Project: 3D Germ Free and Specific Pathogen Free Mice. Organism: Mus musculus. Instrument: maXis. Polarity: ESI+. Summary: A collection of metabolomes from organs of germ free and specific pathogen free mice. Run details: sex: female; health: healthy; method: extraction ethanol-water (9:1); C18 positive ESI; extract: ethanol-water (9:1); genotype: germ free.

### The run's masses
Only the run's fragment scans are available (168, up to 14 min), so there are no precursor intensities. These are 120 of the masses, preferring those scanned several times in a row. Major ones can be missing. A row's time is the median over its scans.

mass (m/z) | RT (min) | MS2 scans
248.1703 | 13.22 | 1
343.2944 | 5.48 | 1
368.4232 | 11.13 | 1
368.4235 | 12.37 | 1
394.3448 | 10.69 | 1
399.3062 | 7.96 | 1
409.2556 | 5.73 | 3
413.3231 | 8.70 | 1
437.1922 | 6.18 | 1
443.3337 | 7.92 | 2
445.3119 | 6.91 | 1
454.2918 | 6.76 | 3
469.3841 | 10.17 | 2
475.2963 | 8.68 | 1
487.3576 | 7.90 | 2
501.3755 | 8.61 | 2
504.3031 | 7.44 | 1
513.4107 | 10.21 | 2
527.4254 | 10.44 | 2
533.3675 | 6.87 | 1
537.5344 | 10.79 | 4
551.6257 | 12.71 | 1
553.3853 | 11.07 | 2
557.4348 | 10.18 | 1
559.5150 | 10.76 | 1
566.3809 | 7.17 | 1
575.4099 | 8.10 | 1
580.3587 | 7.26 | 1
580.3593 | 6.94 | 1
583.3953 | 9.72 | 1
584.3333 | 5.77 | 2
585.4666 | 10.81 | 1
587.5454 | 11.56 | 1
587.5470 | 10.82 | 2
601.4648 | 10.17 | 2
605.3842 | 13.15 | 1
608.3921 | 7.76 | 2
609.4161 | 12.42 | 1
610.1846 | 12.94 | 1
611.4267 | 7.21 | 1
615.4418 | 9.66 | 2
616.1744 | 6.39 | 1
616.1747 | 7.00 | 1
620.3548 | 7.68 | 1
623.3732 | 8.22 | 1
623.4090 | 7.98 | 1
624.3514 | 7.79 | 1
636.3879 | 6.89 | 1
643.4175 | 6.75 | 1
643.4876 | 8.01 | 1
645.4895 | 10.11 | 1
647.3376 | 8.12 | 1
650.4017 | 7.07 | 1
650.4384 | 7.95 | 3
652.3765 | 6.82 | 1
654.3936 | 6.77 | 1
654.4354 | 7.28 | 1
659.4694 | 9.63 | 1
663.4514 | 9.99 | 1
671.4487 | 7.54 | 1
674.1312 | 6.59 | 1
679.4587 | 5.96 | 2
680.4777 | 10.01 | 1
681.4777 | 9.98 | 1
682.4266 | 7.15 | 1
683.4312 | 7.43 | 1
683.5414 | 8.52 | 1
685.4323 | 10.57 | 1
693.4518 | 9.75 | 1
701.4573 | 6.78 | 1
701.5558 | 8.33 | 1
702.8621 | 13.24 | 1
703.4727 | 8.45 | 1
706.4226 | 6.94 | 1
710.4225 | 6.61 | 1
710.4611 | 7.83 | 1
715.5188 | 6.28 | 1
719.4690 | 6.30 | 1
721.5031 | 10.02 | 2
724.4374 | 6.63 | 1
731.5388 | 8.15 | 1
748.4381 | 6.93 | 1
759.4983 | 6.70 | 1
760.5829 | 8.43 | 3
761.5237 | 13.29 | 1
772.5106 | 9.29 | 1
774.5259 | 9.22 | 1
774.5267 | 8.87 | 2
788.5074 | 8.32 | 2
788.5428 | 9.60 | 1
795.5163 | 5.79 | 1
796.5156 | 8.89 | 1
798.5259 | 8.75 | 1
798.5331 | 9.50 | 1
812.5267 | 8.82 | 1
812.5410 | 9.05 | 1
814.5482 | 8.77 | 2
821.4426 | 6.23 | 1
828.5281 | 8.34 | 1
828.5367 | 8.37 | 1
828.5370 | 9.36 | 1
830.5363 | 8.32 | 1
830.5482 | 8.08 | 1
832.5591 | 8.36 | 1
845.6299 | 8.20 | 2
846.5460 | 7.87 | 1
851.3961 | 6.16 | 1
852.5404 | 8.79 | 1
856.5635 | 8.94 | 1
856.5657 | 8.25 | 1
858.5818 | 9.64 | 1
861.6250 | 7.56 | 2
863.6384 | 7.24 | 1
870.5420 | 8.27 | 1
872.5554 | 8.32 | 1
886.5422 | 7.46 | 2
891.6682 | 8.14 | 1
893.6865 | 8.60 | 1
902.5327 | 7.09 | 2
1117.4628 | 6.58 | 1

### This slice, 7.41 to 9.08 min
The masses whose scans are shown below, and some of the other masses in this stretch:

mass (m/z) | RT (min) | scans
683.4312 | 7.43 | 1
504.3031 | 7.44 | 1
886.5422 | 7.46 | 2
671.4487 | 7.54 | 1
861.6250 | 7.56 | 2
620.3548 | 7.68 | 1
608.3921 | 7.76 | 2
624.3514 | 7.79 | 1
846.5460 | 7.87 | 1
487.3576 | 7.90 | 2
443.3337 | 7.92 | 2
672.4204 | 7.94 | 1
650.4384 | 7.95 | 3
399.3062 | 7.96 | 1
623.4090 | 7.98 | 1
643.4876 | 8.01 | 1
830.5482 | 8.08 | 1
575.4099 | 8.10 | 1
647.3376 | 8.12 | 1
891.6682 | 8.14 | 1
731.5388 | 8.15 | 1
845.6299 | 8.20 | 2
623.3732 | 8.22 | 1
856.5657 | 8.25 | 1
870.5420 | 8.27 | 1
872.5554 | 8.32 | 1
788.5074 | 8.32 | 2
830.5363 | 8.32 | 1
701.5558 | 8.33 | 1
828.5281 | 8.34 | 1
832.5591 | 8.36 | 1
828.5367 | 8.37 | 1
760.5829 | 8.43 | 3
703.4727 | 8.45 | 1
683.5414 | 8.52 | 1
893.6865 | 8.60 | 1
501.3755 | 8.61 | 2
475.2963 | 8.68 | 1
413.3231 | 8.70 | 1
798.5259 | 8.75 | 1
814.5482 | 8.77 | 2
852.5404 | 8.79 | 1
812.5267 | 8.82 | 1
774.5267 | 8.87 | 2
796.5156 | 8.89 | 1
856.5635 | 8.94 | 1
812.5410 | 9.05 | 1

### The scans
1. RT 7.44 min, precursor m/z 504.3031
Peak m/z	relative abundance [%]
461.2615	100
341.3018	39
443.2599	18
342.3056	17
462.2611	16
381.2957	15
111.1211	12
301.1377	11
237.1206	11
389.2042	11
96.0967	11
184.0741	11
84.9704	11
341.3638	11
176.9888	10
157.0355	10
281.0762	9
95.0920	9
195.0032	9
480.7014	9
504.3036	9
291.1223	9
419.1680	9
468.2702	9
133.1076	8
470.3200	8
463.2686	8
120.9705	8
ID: Tentatively the lipid LPE 18:0 (C23H48NO7P, [M+Na]+).
Peaks:
m/z 504.3036 precursor
m/z 462.2611 C20H42NNaO7P+ loss of C3H6
m/z 461.2615 C21H43NaO7P+ loss of C2H5N
m/z 389.2042 C17H35NaO6P+
m/z 381.2957 C21H42NaO4+
m/z 281.0762 C8H19NaO7P+
m/z 195.0032 C3H9NaO6P+

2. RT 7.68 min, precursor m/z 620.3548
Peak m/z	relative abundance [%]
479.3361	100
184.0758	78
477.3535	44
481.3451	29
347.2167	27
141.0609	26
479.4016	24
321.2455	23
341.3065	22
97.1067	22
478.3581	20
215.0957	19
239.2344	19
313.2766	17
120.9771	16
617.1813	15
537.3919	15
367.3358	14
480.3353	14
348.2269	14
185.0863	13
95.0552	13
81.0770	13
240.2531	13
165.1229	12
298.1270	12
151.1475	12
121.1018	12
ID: Neutral losses: C2H8NO4P to 479.3361. Small ions: 165.1229 C6H17N2O3+, 151.1475 C11H19+, 121.1018 C9H13+.

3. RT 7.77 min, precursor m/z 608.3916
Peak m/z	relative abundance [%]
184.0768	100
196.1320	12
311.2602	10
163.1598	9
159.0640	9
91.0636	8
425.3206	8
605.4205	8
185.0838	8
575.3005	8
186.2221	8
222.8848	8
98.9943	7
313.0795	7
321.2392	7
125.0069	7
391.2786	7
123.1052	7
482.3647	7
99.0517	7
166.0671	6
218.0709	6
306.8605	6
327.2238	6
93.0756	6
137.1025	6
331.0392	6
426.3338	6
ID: Tentative composition C30H59NO9P+. A better scan would help confirm this.
Peaks:
m/z 426.3338 C21H49NO5P+
m/z 196.1320 C11H18NO2+
m/z 186.2221 C12H28N+

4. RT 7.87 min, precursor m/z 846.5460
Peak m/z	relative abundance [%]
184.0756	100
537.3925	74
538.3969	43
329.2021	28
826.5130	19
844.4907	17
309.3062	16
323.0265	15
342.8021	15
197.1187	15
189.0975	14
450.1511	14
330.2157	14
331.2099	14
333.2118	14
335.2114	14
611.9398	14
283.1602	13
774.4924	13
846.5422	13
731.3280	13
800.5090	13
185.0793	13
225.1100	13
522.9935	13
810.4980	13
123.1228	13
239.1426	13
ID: Tentative composition C44H81NO12P+.
Peaks:
m/z 846.5422 precursor
m/z 800.5090 C42H75NO11P+ loss of C2H6O
m/z 774.4924 C40H73NO11P+ loss of C4H8O
m/z 538.3969 C27H56NO9+
m/z 537.3925 C28H58O7P+
m/z 331.2099 C17H31O6+
m/z 239.1426 C17H19O+

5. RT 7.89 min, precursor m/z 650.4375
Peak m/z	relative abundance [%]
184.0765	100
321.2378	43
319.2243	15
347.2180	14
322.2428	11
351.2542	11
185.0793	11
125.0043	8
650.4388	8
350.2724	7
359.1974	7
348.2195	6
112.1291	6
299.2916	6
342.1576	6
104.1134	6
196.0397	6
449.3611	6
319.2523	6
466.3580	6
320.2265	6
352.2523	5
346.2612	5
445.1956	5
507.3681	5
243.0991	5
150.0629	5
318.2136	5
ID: Likely the lipid PC 25:1;O (C33H64NO9P, [M+H]+).
Peaks:
m/z 650.4388 precursor
m/z 507.3681 C30H51O6+
m/z 449.3611 C28H49O4+
m/z 359.1974 C18H32O5P+
m/z 351.2542 C21H35O4+
m/z 243.0991 C8H20O6P+

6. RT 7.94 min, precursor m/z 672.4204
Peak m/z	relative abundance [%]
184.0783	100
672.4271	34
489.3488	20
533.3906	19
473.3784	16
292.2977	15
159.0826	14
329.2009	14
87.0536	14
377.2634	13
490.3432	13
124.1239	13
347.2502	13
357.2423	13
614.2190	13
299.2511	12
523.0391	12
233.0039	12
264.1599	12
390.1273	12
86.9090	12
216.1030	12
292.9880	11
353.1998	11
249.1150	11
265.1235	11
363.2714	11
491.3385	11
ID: Appears at about the same time as scan 5, and together they fit one molecule, C33H64NO9P, as [M+H]+ there and [M+Na]+ here. The ion is then C33H64NNaO9P+.

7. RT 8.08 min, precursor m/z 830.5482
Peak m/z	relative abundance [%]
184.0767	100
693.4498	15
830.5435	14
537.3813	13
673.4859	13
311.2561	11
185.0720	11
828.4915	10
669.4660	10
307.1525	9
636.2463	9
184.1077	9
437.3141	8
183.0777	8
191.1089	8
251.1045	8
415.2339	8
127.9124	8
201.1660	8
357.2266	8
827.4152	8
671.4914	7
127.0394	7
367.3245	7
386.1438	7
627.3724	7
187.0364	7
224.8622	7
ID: Tentative composition C44H81NO11P+. A better scan would help confirm this.
Peaks:
m/z 671.4914 C41H67O7+
m/z 537.3813 C31H53O7+
m/z 415.2339 C21H35O8+
m/z 357.2266 C19H33O6+
m/z 307.1525 C17H23O5+
m/z 251.1045 C10H20O5P+
m/z 187.0364 C4H12O6P+
m/z 183.0777 C6H16O4P+
m/z 127.0394 C6H7O3+

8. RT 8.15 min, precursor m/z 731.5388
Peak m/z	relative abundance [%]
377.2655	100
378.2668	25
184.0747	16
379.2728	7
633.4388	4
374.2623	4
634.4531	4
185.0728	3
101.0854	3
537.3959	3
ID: Tentative composition C42H76NaO8+. A better scan would help confirm this.
Peaks:
m/z 377.2655 C21H38NaO4+

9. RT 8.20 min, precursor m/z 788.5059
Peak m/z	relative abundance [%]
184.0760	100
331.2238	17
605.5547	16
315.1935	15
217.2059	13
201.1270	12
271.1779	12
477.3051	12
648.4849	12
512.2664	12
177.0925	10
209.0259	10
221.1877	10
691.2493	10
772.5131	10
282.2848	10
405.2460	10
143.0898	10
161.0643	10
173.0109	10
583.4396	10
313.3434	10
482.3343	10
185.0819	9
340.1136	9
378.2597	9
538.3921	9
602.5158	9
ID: Tentative composition C41H75NO11P+.
Peaks:
m/z 648.4849 C38H66NO7+
m/z 602.5158 C38H68NO4+
m/z 201.1270 C14H17O+

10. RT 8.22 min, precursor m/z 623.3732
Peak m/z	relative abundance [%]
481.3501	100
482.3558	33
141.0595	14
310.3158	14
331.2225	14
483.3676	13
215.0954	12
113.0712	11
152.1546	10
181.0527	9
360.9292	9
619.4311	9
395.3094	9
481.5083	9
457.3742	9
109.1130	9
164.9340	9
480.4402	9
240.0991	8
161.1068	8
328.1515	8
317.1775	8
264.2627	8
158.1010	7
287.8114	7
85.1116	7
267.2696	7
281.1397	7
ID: Small ions: 161.1068 C10H13N2+, 113.0712 C5H9N2O+.

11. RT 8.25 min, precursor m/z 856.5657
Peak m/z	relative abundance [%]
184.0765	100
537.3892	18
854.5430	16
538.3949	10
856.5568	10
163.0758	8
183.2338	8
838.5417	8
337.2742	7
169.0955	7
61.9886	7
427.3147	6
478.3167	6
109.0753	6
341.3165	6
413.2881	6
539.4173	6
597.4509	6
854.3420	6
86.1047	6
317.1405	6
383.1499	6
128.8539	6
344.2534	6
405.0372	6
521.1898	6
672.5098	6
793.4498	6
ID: Likely the lipid PC 38:5;O3 (C46H82NO11P, [M+H]+). A better scan would help confirm this.
Peaks:
m/z 672.5098 C41H71NO4P+
m/z 537.3892 C28H58O7P+
m/z 478.3167 C27H44NO6+
m/z 413.2881 C23H41O6+
m/z 383.1499 C22H23O6+
m/z 337.2742 C21H37O3+
m/z 163.0758 C10H11O2+

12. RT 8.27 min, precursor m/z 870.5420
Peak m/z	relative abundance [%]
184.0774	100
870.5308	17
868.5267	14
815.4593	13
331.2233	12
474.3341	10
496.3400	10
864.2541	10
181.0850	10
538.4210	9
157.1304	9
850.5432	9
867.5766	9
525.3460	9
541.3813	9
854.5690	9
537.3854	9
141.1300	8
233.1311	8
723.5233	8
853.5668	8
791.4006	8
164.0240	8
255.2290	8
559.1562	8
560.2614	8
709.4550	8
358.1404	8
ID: Tentative composition C46H81NO12P+. A better scan would help confirm this.

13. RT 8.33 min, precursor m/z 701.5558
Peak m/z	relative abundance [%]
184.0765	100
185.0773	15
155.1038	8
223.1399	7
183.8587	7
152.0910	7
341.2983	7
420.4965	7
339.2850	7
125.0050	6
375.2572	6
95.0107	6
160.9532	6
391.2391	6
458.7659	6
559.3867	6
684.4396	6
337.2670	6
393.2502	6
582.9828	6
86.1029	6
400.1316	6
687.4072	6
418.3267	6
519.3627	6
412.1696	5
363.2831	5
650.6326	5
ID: Likely the lipid SM 34:2;O2 (C39H77N2O6P, [M+H]+).
Peaks:
m/z 559.3867 C29H56N2O6P+
m/z 393.2502 C18H38N2O5P+

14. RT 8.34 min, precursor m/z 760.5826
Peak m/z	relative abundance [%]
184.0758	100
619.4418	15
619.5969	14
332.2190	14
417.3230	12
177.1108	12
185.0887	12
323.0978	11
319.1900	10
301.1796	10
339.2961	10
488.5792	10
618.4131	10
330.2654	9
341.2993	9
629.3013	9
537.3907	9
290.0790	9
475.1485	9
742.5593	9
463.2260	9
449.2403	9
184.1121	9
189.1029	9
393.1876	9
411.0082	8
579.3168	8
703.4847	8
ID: C42H83NO8P+; most likely C42H82NO8P as [M+H]+. No structure assigned. Likely class: Glycerophospholipids.
Peaks:
m/z 618.4131 C32H61NO8P+
m/z 537.3907 C28H58O7P+
m/z 330.2654 C18H36NO4+
m/z 319.1900 C19H27O4+
m/z 301.1796 C19H25O3+
m/z 290.0790 C11H17NO6P+
m/z 184.1121 C13H14N+

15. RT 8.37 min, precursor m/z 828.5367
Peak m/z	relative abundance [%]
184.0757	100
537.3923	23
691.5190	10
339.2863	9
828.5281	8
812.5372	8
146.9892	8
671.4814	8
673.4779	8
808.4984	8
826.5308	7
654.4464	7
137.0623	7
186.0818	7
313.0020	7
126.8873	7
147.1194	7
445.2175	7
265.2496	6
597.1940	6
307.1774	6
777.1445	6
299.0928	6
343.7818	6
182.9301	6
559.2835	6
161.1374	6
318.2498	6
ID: Tentative composition C44H79NO11P+.
Peaks:
m/z 673.4779 C37H70O8P+
m/z 671.4814 C41H68O5P+
m/z 537.3923 C28H58O7P+
m/z 299.0928 C17H15O5+

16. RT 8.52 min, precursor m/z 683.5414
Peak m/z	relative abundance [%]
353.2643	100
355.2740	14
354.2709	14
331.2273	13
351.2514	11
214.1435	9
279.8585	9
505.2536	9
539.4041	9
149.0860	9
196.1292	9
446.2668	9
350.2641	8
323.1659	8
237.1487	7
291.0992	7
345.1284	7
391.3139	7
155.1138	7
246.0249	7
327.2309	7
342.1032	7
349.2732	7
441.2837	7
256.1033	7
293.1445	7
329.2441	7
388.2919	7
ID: Ion formula C38H76NaO8+; adduct and structure open. A better scan would help confirm this.
Peaks:
m/z 441.2837 C22H42NaO7+
m/z 353.2643 C19H38NaO4+
m/z 331.2273 C21H31O3+
m/z 237.1487 C14H21O3+

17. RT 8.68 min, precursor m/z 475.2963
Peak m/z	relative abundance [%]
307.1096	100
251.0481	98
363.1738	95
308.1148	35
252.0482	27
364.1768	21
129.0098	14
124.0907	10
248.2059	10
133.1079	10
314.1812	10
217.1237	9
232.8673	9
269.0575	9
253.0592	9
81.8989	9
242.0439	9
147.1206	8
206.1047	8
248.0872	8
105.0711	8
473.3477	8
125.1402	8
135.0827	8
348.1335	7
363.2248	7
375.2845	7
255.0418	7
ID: Tentative composition C28H44O4P+. A better scan would help confirm this.
Candidates for C28H43O4P [M+H]+, with the chance of each:
CC(C)(C)CC(C)(C)c1ccc(OP(=O)(O)Oc2ccc(C(C)(C)CC(C)(C)C)cc2)cc1 0.16
bis(4-tert-butylphenyl) 2-ethylhexyl phosphate, CCCCC(CC)COP(=O)(Oc1ccc(C(C)(C)C)cc1)Oc1ccc(C(C)(C)C)cc1 0.07
bis(2,4-ditert-butylphenyl) hydrogen phosphate, CC(C)(C)c1ccc(OP(=O)(O)Oc2ccc(C(C)(C)C)cc2C(C)(C)C)c(C(C)(C)C)c1 0.05
bis(4-octylphenyl) hydrogen phosphate, CCCCCCCCc1ccc(OP(=O)(O)Oc2ccc(CCCCCCCC)cc2)cc1 0.05
2-hexyldecyl diphenyl phosphate, CCCCCCCCC(CCCCCC)COP(=O)(Oc1ccccc1)Oc1ccccc1 0.03
something else 0.64
Peaks:
m/z 363.1738 C20H28O4P+
m/z 307.1096 C16H20O4P+

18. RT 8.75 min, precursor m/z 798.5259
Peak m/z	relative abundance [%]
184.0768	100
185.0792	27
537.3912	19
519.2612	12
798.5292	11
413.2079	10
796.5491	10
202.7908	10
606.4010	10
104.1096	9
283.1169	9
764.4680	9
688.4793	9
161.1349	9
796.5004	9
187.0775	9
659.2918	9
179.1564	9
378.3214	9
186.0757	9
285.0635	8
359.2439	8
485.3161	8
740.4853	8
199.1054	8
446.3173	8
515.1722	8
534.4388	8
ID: Tentative composition C43H77NO10P+.

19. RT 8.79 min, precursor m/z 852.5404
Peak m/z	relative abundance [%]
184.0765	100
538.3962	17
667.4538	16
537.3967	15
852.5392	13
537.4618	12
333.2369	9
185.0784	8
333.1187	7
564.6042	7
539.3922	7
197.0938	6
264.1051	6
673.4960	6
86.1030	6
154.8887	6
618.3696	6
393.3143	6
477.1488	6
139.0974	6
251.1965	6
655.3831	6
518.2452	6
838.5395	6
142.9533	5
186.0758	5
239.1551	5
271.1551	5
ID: Tentatively the lipid PC 38:7;O3 (C46H78NO11P, [M+H]+). A better scan would help confirm this.
Peaks:
m/z 852.5392 precursor
m/z 673.4960 C41H70O5P+
m/z 539.3922 C31H55O7+
m/z 537.4618 C30H66O5P+
m/z 271.1551 C14H23O5+
m/z 197.0938 C7H18O4P+
m/z 186.0758 C8H12NO4+
m/z 142.9533 C4O4P+

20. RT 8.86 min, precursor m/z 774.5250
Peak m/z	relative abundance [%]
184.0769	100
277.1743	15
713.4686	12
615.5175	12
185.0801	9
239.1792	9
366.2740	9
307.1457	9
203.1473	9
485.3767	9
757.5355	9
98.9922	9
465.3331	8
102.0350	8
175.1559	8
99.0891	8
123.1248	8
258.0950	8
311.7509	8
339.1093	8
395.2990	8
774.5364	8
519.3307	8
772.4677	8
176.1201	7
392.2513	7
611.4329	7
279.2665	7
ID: Tentative composition C41H77NO10P+.

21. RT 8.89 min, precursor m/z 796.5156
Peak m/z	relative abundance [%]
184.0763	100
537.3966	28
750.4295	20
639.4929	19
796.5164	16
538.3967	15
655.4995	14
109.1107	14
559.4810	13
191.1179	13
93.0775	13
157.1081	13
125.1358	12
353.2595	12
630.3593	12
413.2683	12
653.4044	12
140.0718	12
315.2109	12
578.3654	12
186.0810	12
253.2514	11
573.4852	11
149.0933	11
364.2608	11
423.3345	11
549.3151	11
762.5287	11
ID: Tentative composition C43H75NO10P+. A better scan would help confirm this.
Peaks:
m/z 796.5164 precursor
m/z 653.4044 C35H60NO8P+•
m/z 573.4852 C37H65O4+
m/z 423.3345 C25H45NO4+•
m/z 364.2608 C18H39NO4P+
m/z 315.2109 C24H27+
m/z 253.2514 C17H33O+

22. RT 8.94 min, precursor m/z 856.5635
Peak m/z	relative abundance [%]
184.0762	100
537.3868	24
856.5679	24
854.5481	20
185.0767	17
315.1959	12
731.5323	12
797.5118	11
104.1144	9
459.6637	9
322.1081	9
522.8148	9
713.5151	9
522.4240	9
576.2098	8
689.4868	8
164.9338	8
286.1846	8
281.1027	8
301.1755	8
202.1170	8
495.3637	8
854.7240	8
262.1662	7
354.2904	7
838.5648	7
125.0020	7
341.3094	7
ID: Tentatively the lipid PC 38:5;O3 (C46H82NO11P, [M+H]+). A better scan would help confirm this.
Peaks:
m/z 856.5679 precursor
m/z 322.1081 C19H16NO4+
m/z 315.1959 C20H27O3+
m/z 281.1027 C14H17O6+
m/z 262.1662 C12H24NO5+

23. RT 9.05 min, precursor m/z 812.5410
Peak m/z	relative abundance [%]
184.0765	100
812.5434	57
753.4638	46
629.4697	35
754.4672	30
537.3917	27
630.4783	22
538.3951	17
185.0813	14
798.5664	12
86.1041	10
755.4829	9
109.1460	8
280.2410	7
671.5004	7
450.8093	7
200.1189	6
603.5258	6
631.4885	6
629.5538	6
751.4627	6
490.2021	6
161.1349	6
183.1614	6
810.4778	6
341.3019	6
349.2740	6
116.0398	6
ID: Tentative composition C44H79NO10P+. Likely class: Glycerophospholipids.
Peaks:
m/z 812.5434 precursor
m/z 755.4829 C41H72O10P+ loss of C3H7N
m/z 754.4672 C40H69NO10P+ loss of C4H10
m/z 671.5004 C38H72O7P+
m/z 629.5538 C41H73O4+
m/z 629.4697 C39H66O4P+
m/z 537.3917 C28H58O7P+
m/z 349.2740 C22H37O3+

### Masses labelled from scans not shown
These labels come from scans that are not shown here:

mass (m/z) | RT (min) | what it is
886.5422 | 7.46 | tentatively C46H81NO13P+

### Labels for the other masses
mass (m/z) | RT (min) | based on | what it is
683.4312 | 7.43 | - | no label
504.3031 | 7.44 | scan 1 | tentatively LPE 18:0, C23H48NO7P [M+Na]+
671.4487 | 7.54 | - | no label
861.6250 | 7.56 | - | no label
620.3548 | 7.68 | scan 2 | no label
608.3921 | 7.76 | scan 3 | tentatively C30H59NO9P+
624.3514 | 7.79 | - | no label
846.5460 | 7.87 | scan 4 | tentatively C44H81NO12P+
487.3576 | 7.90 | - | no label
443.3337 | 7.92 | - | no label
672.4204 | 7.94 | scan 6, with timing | probably [M+Na]+ of the molecule that gives 650.4384 (likely PC 25:1;O)
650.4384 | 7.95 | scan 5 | likely PC 25:1;O, C33H64NO9P [M+H]+
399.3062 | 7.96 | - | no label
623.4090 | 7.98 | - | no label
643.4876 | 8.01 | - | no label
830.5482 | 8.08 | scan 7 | tentatively C44H81NO11P+
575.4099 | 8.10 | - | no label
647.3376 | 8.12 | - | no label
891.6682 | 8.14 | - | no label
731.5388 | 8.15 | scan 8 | tentatively C42H76NaO8+
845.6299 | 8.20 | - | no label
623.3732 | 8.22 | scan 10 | no label
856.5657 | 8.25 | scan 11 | likely PC 38:5;O3, C46H82NO11P [M+H]+
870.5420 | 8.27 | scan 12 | tentatively C46H81NO12P+
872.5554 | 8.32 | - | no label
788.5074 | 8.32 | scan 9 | tentatively C41H75NO11P+
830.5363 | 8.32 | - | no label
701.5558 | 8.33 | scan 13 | likely SM 34:2;O2, C39H77N2O6P [M+H]+
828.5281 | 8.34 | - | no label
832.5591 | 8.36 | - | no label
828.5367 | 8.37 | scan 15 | tentatively C44H79NO11P+
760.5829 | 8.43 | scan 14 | probably C42H82NO8P [M+H]+
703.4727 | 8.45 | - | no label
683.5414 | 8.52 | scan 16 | probably C38H76NaO8+
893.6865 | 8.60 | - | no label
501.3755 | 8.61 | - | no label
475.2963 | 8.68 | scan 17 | tentatively C28H44O4P+
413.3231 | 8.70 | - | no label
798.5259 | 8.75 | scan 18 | tentatively C43H77NO10P+
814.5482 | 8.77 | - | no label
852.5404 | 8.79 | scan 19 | tentatively PC 38:7;O3, C46H78NO11P [M+H]+
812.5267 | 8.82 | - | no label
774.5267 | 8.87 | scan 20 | tentatively C41H77NO10P+
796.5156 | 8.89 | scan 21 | tentatively C43H75NO10P+
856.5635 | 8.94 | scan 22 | tentatively PC 38:5;O3, C46H82NO11P [M+H]+
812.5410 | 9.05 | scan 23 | tentatively C44H79NO10P+

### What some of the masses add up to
- At 7.95 min, 2 masses probably come from one molecule, likely PC 25:1;O (C33H64NO9P): 650.4384 [M+H]+ and 672.4204 [M+Na]+.